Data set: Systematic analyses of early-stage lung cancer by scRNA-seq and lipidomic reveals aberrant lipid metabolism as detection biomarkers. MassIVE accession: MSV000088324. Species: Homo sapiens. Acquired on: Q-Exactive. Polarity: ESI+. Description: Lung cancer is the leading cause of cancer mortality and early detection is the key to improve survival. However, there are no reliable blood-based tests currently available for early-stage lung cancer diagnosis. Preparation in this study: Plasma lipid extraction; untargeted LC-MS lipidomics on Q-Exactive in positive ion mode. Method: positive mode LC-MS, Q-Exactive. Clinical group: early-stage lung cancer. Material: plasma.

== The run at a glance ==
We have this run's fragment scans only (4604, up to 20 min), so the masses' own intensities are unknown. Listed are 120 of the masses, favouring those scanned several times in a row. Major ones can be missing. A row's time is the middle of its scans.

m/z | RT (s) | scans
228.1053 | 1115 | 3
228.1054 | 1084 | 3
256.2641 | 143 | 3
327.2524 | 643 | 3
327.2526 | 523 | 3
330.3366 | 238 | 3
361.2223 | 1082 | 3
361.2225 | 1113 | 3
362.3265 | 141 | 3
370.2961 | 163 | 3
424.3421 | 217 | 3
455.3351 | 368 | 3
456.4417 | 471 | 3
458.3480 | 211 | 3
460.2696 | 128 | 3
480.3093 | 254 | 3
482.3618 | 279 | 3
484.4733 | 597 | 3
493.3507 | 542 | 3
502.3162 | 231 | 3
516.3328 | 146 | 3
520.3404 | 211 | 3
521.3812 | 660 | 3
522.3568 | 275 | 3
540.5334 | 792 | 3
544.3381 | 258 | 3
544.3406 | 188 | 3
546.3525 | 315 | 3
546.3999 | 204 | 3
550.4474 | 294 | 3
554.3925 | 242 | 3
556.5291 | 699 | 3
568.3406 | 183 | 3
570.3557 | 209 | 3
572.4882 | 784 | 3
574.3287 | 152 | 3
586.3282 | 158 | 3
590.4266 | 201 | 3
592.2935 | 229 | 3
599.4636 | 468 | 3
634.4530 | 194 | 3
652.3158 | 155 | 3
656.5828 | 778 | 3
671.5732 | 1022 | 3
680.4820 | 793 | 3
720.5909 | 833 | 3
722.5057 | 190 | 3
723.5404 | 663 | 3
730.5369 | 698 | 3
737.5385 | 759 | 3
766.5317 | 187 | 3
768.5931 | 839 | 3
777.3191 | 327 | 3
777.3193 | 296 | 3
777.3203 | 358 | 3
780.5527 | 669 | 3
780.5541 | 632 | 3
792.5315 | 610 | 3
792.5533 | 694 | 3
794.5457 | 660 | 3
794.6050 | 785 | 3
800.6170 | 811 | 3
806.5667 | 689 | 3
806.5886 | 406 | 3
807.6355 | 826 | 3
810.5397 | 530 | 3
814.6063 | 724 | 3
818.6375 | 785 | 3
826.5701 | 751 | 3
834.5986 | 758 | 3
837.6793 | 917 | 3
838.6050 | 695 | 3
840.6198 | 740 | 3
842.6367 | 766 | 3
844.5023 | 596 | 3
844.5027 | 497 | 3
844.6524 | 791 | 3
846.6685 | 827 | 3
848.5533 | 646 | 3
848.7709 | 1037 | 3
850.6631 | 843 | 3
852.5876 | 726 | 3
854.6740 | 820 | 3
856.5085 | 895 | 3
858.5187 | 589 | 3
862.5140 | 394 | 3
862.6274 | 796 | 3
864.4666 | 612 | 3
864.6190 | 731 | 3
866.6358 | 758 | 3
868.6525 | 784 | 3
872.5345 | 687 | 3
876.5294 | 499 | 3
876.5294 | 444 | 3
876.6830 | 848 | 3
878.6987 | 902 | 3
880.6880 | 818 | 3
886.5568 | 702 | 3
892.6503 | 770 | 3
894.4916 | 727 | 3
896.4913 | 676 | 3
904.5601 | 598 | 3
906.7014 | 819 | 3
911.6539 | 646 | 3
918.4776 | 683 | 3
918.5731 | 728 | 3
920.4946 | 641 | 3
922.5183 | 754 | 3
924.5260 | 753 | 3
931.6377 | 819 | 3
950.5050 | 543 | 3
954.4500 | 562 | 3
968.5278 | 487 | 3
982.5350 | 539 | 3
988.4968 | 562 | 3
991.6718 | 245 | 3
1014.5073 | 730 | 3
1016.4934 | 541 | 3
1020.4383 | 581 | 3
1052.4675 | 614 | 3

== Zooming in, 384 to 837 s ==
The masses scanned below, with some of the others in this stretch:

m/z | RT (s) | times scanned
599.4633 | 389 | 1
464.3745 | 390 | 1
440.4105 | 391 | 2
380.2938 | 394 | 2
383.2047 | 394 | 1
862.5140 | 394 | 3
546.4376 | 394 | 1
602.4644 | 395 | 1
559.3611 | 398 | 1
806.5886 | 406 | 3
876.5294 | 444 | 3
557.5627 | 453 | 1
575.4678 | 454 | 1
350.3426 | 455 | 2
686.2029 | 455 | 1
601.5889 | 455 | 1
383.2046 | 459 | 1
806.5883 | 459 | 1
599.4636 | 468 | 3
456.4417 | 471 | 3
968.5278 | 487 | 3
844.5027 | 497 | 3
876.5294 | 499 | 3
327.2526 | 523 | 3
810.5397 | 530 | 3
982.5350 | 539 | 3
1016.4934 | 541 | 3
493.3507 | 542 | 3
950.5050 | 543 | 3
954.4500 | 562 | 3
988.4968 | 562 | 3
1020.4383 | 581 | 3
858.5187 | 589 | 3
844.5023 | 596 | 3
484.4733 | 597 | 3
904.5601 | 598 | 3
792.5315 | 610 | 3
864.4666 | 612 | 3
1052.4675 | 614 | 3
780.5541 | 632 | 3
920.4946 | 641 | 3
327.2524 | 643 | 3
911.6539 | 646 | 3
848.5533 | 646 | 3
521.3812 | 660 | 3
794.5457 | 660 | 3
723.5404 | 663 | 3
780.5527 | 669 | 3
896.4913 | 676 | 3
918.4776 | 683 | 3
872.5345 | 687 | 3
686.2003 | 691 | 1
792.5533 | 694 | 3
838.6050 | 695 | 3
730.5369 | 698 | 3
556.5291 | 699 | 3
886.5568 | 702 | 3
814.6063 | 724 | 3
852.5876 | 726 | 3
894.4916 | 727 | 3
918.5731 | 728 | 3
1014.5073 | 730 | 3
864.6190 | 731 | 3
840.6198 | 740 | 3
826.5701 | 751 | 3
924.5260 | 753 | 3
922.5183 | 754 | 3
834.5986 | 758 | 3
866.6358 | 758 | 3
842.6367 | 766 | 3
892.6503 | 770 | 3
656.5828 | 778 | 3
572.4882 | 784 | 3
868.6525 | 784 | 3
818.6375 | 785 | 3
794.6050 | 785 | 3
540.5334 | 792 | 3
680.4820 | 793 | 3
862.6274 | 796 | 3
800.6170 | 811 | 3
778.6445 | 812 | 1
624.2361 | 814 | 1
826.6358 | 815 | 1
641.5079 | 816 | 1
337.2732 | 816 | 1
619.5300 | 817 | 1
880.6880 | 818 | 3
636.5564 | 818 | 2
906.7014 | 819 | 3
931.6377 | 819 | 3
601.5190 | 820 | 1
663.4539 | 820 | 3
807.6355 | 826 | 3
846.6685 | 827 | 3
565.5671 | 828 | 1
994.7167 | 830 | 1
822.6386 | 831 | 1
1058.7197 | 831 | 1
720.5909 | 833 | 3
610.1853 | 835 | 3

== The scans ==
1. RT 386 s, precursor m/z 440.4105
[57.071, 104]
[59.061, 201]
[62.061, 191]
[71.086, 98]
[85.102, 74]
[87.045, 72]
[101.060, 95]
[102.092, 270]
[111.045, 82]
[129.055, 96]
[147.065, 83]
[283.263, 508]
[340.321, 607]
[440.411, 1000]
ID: Ion C27H54NO3+, likely [M+H]+ of C27H53NO3; structure open. This scan alone may not settle the call. Estimated probability 0.91.
Chance of each structure for C27H53NO3 [M+H]+:
18% CCCCCCCCCCCCCCCC(=O)OCCN1C(C)(C)CC(O)CC1(C)C (in silico)
82% something else
Peak formulas, by exact mass:
57.071 C4H9+
62.061 C2H8NO+
71.086 C5H11+
85.102 C6H13+
87.045 C4H7O2+
101.060 C5H9O2+
102.092 C5H12NO+
111.045 C6H7O2+
129.055 C6H9O3+
283.263 C18H35O2+
340.321 C21H42NO2+
440.411 precursor

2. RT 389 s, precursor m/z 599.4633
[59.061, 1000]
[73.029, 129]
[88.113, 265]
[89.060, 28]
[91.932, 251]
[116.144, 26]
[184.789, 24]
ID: Ion formula probably C33H63N2O7+. This ion alone may not settle the call. Estimated probability 0.77.
Peak formulas, by exact mass:
59.061 C2H7N2+
73.029 C3H5O2+
88.113 C5H14N+

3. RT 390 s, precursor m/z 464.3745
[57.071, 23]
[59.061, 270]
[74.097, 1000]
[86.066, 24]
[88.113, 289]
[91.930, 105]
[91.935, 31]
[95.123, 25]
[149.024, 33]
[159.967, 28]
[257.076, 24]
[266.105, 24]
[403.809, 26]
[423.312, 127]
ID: Ion formula probably C28H50NO4+. This scan alone may not settle the call. Estimated probability 0.83.
Peak formulas, by exact mass:
74.097 C4H12N+
88.113 C5H14N+

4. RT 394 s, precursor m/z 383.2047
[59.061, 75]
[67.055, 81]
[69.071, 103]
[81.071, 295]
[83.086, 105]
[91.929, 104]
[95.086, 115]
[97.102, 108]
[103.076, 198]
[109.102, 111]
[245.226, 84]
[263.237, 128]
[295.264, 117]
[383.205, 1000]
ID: [M+Na]+ of C18H32O7, probably Tributyl citrate, CCCCOC(=O)CC(O)(CC(=O)OCCCC)C(=O)OCCCC. This scan alone may not settle the call. Estimated probability 0.74.
Chance of each structure for C18H32O7 [M+Na]+:
74% Tributyl citrate, CCCCOC(=O)CC(O)(CC(=O)OCCCC)C(=O)OCCCC
26% something else
Peak formulas, by exact mass:
67.055 C5H7+
69.071 C5H9+
81.071 C6H9+
83.086 C6H11+
95.086 C7H11+
97.102 C7H13+
103.076 C5H11O2+ from *C(=O)OCCCC
109.102 C8H13+
383.205 precursor

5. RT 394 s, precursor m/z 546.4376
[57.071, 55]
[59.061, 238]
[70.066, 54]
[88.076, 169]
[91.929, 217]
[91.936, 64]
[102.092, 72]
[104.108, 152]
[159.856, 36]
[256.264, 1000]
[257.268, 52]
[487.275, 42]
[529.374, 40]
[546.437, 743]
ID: Composition C30H60NO7+; not identified further. Estimated probability 0.97. Likely class: Fatty Acyls. This scan alone may not settle the call.
Peak formulas, by exact mass:
57.071 C4H9+
256.264 C16H34NO+
546.437 precursor

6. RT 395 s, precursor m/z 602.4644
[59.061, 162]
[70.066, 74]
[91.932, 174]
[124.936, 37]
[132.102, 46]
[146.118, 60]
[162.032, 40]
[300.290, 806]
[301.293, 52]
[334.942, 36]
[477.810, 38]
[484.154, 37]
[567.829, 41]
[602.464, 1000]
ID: Small ions: 70.066 C4H8N+, 59.061 C2H7N2+. No confident formula. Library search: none.

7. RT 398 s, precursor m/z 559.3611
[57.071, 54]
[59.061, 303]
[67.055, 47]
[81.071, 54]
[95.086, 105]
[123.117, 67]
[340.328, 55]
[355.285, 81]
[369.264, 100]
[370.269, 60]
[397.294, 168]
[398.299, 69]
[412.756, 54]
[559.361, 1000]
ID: Small ions: 123.117 C9H15+, 95.086 C7H11+, 81.071 C6H9+, 67.055 C5H7+, 59.061 C2H7N2+, 57.071 C4H9+. No confident formula. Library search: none.

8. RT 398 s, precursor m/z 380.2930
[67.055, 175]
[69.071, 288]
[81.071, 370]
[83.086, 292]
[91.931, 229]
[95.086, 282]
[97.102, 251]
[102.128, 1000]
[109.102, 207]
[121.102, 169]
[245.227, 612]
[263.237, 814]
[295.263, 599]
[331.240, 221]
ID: Small ions: 121.102 C9H13+, 109.102 C8H13+, 102.128 C6H16N+, 97.102 C7H13+, 95.086 C7H11+, 83.086 C6H11+, 81.071 C6H9+, 69.071 C5H9+, 67.055 C5H7+. Ranked ion formulas (unconfirmed): C19H43NO4P+ 0.22. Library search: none.

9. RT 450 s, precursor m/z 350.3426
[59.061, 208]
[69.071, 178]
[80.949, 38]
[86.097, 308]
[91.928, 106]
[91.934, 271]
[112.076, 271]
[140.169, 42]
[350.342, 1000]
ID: Ion C23H44NO+, likely [M+H]+ of C23H43NO; structure open. Estimated probability 0.84. Likely class: Piperidines.
Peak formulas, by exact mass:
69.071 C5H9+
86.097 C5H12N+
112.076 C6H10NO+
350.342 precursor

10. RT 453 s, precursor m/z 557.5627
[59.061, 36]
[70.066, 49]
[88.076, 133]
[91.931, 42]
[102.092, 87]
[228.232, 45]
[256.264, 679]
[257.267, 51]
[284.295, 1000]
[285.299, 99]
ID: Ranked ion formulas (unconfirmed): C34H73N2O3+ 0.75. If right, neutral C34H72N2O3, [M+H]+. Under C34H73N2O3+: fragment formulas: 284.295 C18H38NO+, 256.264 C16H34NO+, 228.232 C14H30NO+, 102.092 C5H12NO+, 88.076 C4H10NO+, 70.066 C4H8N+. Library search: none.

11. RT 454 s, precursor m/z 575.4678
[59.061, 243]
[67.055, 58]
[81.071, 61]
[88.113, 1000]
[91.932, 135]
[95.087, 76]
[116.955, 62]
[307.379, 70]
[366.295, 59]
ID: Small ions: 95.087 C7H11+, 88.113 C5H14N+, 81.071 C6H9+, 67.055 C5H7+, 59.061 C2H7N2+. No confident formula. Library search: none.

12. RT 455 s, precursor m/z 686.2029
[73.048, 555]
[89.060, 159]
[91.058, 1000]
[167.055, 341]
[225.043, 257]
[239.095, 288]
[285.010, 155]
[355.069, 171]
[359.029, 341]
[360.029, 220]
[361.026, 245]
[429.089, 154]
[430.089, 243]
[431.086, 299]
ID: Reads as siloxane background ion. Estimated probability 0.95.

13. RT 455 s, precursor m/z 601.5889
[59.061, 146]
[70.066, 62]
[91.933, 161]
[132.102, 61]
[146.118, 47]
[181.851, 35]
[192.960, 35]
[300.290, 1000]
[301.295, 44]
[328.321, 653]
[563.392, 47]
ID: Ranked ion formulas (unconfirmed): C36H77N2O4+ 0.80. Under C36H77N2O4+: peaks explained: 328.321 C20H42NO2+, 300.290 C18H38NO2+, 146.118 C7H16NO2+, 132.102 C6H14NO2+, 70.066 C4H8N+, 59.061 C2H7N2+. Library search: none.

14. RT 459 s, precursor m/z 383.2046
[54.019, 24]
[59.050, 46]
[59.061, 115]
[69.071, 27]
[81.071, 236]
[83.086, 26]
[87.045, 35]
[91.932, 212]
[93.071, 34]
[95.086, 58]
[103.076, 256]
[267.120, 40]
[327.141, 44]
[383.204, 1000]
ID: Tentatively Tributyl citrate, CCCCOC(=O)CC(O)(CC(=O)OCCCC)C(=O)OCCCC (C18H32O7, [M+Na]+). This scan alone may not settle the call. Estimated probability 0.68.
Chance of each structure for C18H32O7 [M+Na]+:
68% Tributyl citrate, CCCCOC(=O)CC(O)(CC(=O)OCCCC)C(=O)OCCCC
32% something else
Peak formulas, by exact mass:
59.050 C3H7O+
69.071 C5H9+
81.071 C6H9+
83.086 C6H11+
87.045 C4H7O2+
93.071 C7H9+
95.086 C7H11+
103.076 C5H11O2+
267.120 C12H20NaO5+
327.141 C14H24NaO7+ (C4H8 lost)
383.204 precursor

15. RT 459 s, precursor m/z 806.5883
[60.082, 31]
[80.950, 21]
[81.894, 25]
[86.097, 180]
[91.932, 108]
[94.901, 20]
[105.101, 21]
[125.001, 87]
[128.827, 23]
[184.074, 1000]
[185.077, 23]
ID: A weak lead: PC 35:1;O2, C43H84NO10P, [M+H]+. Estimated probability 0.57.
Peak formulas, by exact mass:
86.097 C5H12N+
125.001 C2H6O4P+
184.074 C5H15NO4P+

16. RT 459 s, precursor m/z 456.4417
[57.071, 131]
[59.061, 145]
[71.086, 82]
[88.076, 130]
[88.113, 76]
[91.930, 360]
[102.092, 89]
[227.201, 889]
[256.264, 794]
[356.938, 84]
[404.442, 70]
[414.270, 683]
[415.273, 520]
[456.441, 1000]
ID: Ion formula probably C28H58NO3+. This scan alone may not settle the call. Estimated probability 0.84.
Peak formulas, by exact mass:
57.071 C4H9+
71.086 C5H11+
227.201 C14H27O2+
256.264 C16H34NO+
456.441 precursor

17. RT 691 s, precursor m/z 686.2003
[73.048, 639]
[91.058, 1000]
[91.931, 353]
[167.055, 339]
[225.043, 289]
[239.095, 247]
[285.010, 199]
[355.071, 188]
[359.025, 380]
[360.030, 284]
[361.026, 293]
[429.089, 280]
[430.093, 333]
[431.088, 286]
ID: Reads as siloxane background ion. Estimated probability 0.95.

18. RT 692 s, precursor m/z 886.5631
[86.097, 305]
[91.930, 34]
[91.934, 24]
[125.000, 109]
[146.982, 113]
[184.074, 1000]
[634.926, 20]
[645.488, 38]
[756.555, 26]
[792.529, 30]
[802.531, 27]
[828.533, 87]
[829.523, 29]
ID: Ion formula probably C48H82NNaO10P+. This ion alone may not settle the call. Estimated probability 0.51.
Peak formulas, by exact mass:
86.097 C5H12N+
146.982 C2H5NaO4P+

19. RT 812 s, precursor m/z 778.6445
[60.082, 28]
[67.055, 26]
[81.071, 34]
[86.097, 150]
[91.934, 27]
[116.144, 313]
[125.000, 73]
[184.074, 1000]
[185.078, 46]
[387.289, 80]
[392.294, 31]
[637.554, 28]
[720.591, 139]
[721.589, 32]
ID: Small ions: 116.144 C7H18N+, 86.097 C5H12N+. No confident formula. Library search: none.

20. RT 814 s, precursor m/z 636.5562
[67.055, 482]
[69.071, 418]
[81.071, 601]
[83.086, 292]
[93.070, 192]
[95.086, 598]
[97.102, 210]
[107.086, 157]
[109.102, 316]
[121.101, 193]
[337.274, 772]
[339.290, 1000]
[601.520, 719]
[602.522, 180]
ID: DG 18:1_18:2, C39H70O5, [M+NH4]+; diacylglycerol by its class-specific fragments.
Peak formulas, by exact mass:
67.055 C5H7+
69.071 C5H9+
81.071 C6H9+
83.086 C6H11+
93.070 C7H9+
95.086 C7H11+
97.102 C7H13+
107.086 C8H11+
109.102 C8H13+
121.101 C9H13+
337.274 C21H37O3+
339.290 C21H39O3+
601.520 C39H69O4+ (H2O + NH3 lost)

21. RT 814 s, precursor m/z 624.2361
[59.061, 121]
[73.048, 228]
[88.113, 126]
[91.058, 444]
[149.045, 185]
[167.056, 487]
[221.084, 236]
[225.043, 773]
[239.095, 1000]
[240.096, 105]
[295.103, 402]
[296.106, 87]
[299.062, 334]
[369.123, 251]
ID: Reads as siloxane background ion. Estimated probability 0.95.

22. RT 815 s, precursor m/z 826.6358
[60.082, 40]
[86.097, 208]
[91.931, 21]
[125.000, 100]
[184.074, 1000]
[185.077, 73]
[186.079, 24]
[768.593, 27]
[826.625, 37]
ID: Ion formula probably C47H89NO8P+. Estimated probability 0.87. Likely class: Glycerophospholipids.
Peak formulas, by exact mass:
86.097 C5H12N+
125.000 C2H6O4P+
184.074 C5H15NO4P+

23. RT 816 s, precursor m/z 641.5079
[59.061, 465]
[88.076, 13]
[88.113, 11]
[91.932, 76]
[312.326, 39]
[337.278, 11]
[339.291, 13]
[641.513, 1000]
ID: Elutes with scan 20, and together they fit one molecule, C39H70O5, as [M+NH4]+ there and [M+Na]+ here. So this ion is probably C39H70NaO5+.

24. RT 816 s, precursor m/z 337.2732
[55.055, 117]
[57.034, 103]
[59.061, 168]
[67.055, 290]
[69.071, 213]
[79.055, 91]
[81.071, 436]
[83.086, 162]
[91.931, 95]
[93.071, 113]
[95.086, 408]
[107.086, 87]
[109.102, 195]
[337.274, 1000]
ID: A weak lead: MG 18:2, C21H38O4, [M+H-H2O]+. Estimated probability 0.65.
Peak formulas, by exact mass:
55.055 C4H7+
57.034 C3H5O+
67.055 C5H7+
69.071 C5H9+
79.055 C6H7+
81.071 C6H9+
83.086 C6H11+
93.071 C7H9+
95.086 C7H11+
107.086 C8H11+
109.102 C8H13+
337.274 precursor

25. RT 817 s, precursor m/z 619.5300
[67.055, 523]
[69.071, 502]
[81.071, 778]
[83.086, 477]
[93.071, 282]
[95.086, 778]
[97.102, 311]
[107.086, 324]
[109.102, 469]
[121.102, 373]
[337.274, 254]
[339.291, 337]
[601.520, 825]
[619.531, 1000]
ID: Comes out with scan 20, and together they fit one molecule, C39H70O5, as [M+NH4]+ there and [M+H]+ here. That would make the ion C39H71O5+.
Peak formulas, by exact mass:
67.055 C5H7+
69.071 C5H9+
81.071 C6H9+
83.086 C6H11+
93.071 C7H9+
95.086 C7H11+
97.102 C7H13+
107.086 C8H11+
109.102 C8H13+
121.102 C9H13+
337.274 C21H37O3+
339.291 C21H39O3+
601.520 C39H69O4+ (H2O lost)
619.531 precursor

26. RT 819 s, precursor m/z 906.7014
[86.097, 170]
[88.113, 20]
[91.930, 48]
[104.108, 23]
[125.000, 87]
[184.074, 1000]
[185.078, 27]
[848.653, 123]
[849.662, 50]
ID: Ion formula probably C53H97NO8P+.
Peak formulas, by exact mass:
86.097 C5H12N+
125.000 C2H6O4P+
184.074 C5H15NO4P+
848.653 C50H91NO7P+ (C3H6O lost)

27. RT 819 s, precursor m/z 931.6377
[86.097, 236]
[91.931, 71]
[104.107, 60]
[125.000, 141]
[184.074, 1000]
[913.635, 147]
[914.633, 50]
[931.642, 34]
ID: Neutral losses: H2O to 913.635. Small ions: 104.107 C5H14NO+, 86.097 C5H12N+. No confident formula. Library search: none.

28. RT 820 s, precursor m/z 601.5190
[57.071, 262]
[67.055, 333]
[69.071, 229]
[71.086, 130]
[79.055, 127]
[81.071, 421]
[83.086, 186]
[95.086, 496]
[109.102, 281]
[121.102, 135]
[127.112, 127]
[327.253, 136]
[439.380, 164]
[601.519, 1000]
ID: Elutes with scan 20, and together they fit one molecule, C39H70O5, as [M+NH4]+ there and [M+H-H2O]+ here. The ion is then C39H69O4+.
Peak formulas, by exact mass:
57.071 C4H9+
67.055 C5H7+
69.071 C5H9+
71.086 C5H11+
79.055 C6H7+
81.071 C6H9+
83.086 C6H11+
95.086 C7H11+
109.102 C8H13+
121.102 C9H13+
127.112 C8H15O+
327.253 C19H35O4+
439.380 C27H51O4+
601.519 precursor

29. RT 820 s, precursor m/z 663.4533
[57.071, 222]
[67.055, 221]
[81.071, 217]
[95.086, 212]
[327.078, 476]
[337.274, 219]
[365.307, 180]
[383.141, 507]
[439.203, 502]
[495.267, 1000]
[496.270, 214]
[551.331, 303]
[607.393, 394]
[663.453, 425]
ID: Tentatively Tris(2,4-di-tert-butylphenyl)phosphate, CC(C)(C)c1ccc(OP(=O)(Oc2ccc(C(C)(C)C)cc2C(C)(C)C)Oc2ccc(C(C)(C)C)cc2C(C)(C)C)c(C(C)(C)C)c1 (C42H63O4P, [M+H]+). Estimated probability 0.55. Likely class: Organic phosphoric acids and derivatives.
Chance of each structure for C42H63O4P [M+H]+:
55% Tris(2,4-di-tert-butylphenyl)phosphate, CC(C)(C)c1ccc(OP(=O)(Oc2ccc(C(C)(C)C)cc2C(C)(C)C)Oc2ccc(C(C)(C)C)cc2C(C)(C)C)c(C(C)(C)C)c1
5% tris(3,4-ditert-butylphenyl) phosphate, CC(C)(C)c1ccc(OP(=O)(Oc2ccc(C(C)(C)C)c(C(C)(C)C)c2)Oc2ccc(C(C)(C)C)c(C(C)(C)C)c2)cc1C(C)(C)C
4% tris(2,6-ditert-butylphenyl) phosphate, CC(C)(C)c1cccc(C(C)(C)C)c1OP(=O)(Oc1c(C(C)(C)C)cccc1C(C)(C)C)Oc1c(C(C)(C)C)cccc1C(C)(C)C
36% something else
Peak formulas, by exact mass:
57.071 C4H9+
67.055 C5H7+
81.071 C6H9+
95.086 C7H11+
327.078 C18H16O4P+
383.141 C22H24O4P+
439.203 C26H32O4P+
495.267 C30H40O4P+
551.331 C34H48O4P+
607.393 C38H56O4P+ (C4H8 lost)
663.453 precursor

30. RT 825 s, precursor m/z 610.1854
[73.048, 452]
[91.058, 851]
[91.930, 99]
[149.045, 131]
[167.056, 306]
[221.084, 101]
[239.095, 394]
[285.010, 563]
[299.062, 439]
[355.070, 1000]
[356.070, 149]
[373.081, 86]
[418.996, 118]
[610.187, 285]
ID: Reads as siloxane background ion. Estimated probability 0.95.

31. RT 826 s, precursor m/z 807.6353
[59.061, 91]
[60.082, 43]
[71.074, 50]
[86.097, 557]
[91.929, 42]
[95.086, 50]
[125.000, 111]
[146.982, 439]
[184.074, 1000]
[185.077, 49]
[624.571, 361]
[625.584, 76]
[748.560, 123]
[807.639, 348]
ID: Ion formula probably C45H89N2NaO6P+. Estimated probability 0.77.
Peak formulas, by exact mass:
59.061 C2H7N2+
60.082 C3H10N+
86.097 C5H12N+
95.086 C7H11+
748.560 C42H80NNaO6P+ (C3H9N lost)
807.639 precursor

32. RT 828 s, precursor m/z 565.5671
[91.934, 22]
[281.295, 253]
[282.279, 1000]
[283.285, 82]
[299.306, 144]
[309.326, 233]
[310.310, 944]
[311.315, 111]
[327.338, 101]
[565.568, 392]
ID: Likely N-[2-(hexadecanoylamino)ethyl]octadecanamide, CCCCCCCCCCCCCCCCCC(=O)NCCNC(=O)CCCCCCCCCCCCCCC or a close isomer (C36H72N2O2, [M+H]+). Estimated probability 0.73. Likely class: Fatty Acyls.
Peak formulas, by exact mass:
281.295 C18H37N2+
282.279 C18H36NO+
299.306 C18H39N2O+
309.326 C20H41N2+
310.310 C20H40NO+
327.338 C20H43N2O+
565.568 precursor

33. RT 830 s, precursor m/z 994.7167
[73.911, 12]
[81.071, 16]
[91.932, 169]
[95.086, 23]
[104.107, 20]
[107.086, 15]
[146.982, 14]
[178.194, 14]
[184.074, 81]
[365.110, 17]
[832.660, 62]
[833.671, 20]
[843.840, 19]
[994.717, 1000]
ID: Small ions: 107.086 C8H11+, 104.107 C5H14NO+, 95.086 C7H11+, 81.071 C6H9+. No confident formula. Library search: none.

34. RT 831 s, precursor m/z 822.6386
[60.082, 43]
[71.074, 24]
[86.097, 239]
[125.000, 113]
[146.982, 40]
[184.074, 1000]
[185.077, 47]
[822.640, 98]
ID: Probably PC O-40:5, C48H88NO7P, as [M+H]+. Estimated probability 0.89.
Peak formulas, by exact mass:
60.082 C3H10N+
86.097 C5H12N+
125.000 C2H6O4P+
184.074 C5H15NO4P+
822.640 precursor

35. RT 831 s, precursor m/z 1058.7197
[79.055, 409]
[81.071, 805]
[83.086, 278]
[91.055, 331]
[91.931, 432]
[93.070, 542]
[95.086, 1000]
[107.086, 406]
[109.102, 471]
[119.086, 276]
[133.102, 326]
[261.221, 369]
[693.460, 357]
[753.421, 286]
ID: Small ions: 133.102 C10H13+, 119.086 C9H11+, 109.102 C8H13+, 107.086 C8H11+, 95.086 C7H11+, 93.070 C7H9+, 91.055 C7H7+, 83.086 C6H11+, 81.071 C6H9+, 79.055 C6H7+. No confident formula. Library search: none.

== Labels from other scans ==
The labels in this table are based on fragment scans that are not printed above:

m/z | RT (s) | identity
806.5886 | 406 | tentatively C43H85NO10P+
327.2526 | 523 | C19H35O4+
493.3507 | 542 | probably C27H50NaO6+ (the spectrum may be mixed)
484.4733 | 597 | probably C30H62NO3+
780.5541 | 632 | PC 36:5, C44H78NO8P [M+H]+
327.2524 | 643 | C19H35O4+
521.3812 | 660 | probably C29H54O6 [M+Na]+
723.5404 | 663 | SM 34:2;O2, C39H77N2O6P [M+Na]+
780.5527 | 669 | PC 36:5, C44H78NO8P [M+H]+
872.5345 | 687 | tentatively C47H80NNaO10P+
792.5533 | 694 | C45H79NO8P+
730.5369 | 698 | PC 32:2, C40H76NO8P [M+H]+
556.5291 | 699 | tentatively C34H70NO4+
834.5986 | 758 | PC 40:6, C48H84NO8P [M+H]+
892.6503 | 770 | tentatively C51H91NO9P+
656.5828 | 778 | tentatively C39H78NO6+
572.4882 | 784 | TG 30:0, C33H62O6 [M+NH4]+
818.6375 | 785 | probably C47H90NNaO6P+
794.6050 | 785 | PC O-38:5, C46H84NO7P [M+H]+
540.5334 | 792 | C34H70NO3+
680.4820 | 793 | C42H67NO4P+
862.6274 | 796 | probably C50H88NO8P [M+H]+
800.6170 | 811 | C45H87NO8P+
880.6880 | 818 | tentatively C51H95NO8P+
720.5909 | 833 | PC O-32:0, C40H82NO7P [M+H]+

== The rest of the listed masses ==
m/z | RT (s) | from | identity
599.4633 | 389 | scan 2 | tentatively C33H63N2O7+
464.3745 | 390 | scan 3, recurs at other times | tentatively C28H50NO4+ (perhaps background, or a peak's tail)
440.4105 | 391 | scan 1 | probably C27H53NO3 [M+H]+
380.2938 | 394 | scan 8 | no label
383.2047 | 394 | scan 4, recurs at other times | likely Tributyl citrate, C18H32O7 [M+Na]+, usually a lab contaminant (perhaps background, or a peak's tail)
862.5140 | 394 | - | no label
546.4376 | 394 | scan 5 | probably C30H60NO7+
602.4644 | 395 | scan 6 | no label
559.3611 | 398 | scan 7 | no label
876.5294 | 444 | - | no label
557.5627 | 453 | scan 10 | no label
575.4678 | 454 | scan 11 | no label
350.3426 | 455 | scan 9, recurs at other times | probably C23H43NO [M+H]+ (perhaps background, or a peak's tail)
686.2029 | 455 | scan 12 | probably a siloxane background ion
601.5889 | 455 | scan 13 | no label
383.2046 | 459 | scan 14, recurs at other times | tentatively Tributyl citrate, C18H32O7 [M+Na]+, usually a lab contaminant (perhaps background, or a peak's tail)
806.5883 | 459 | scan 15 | tentatively PC 35:1;O2, C43H84NO10P [M+H]+
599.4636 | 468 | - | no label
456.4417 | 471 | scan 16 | tentatively C28H58NO3+
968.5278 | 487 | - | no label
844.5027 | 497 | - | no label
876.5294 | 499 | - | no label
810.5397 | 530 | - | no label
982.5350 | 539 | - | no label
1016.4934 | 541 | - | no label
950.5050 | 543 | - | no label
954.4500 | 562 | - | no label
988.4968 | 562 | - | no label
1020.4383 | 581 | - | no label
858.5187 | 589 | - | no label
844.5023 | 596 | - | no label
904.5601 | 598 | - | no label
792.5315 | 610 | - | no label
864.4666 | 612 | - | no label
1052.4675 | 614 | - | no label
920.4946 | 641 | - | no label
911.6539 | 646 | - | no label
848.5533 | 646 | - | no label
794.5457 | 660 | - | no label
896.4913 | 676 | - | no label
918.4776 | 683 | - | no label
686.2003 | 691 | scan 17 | probably a siloxane background ion
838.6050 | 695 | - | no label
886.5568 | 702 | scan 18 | tentatively C48H82NNaO10P+
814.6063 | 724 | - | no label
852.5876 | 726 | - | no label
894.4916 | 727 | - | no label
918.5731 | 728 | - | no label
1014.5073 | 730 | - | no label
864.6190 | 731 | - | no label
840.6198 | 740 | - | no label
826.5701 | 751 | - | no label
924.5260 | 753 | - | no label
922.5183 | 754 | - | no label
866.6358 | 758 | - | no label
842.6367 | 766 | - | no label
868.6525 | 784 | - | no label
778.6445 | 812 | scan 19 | no label
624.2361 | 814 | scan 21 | probably a siloxane background ion
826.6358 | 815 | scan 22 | tentatively C47H89NO8P+
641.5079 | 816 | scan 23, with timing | probably [M+Na]+ of the molecule that gives 636.5564 (DG 18:1_18:2)
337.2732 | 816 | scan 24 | tentatively MG 18:2, C21H38O4 [M+H-H2O]+
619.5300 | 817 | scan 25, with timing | probably [M+H]+ of the molecule that gives 636.5564 (DG 18:1_18:2)
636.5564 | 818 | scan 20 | DG 18:1_18:2, C39H70O5 [M+NH4]+
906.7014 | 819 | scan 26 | tentatively C53H97NO8P+
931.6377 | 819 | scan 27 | no label
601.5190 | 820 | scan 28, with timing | probably [M+H-H2O]+ of the molecule that gives 636.5564 (DG 18:1_18:2)
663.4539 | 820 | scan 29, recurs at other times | tentatively Tris(2,4-di-tert-butylphenyl)phosphate, C42H63O4P [M+H]+, usually a lab contaminant (perhaps background, or a peak's tail)
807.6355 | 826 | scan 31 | tentatively C45H89N2NaO6P+
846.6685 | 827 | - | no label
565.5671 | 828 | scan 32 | likely N-[2-(hexadecanoylamino)ethyl]octadecanamide or an isomer, C36H72N2O2 [M+H]+, usually a lab contaminant
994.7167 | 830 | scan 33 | no label
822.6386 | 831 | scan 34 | likely PC O-40:5, C48H88NO7P [M+H]+
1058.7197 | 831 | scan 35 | no label
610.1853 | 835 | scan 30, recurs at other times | probably a siloxane background ion (perhaps background, or a peak's tail)

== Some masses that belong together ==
- At 818 s, 4 masses probably come from one molecule, DG 18:1_18:2 (C39H70O5): 636.5564 [M+NH4]+, 619.5300 [M+H]+, 641.5079 [M+Na]+ and 601.5190 [M+H-H2O]+.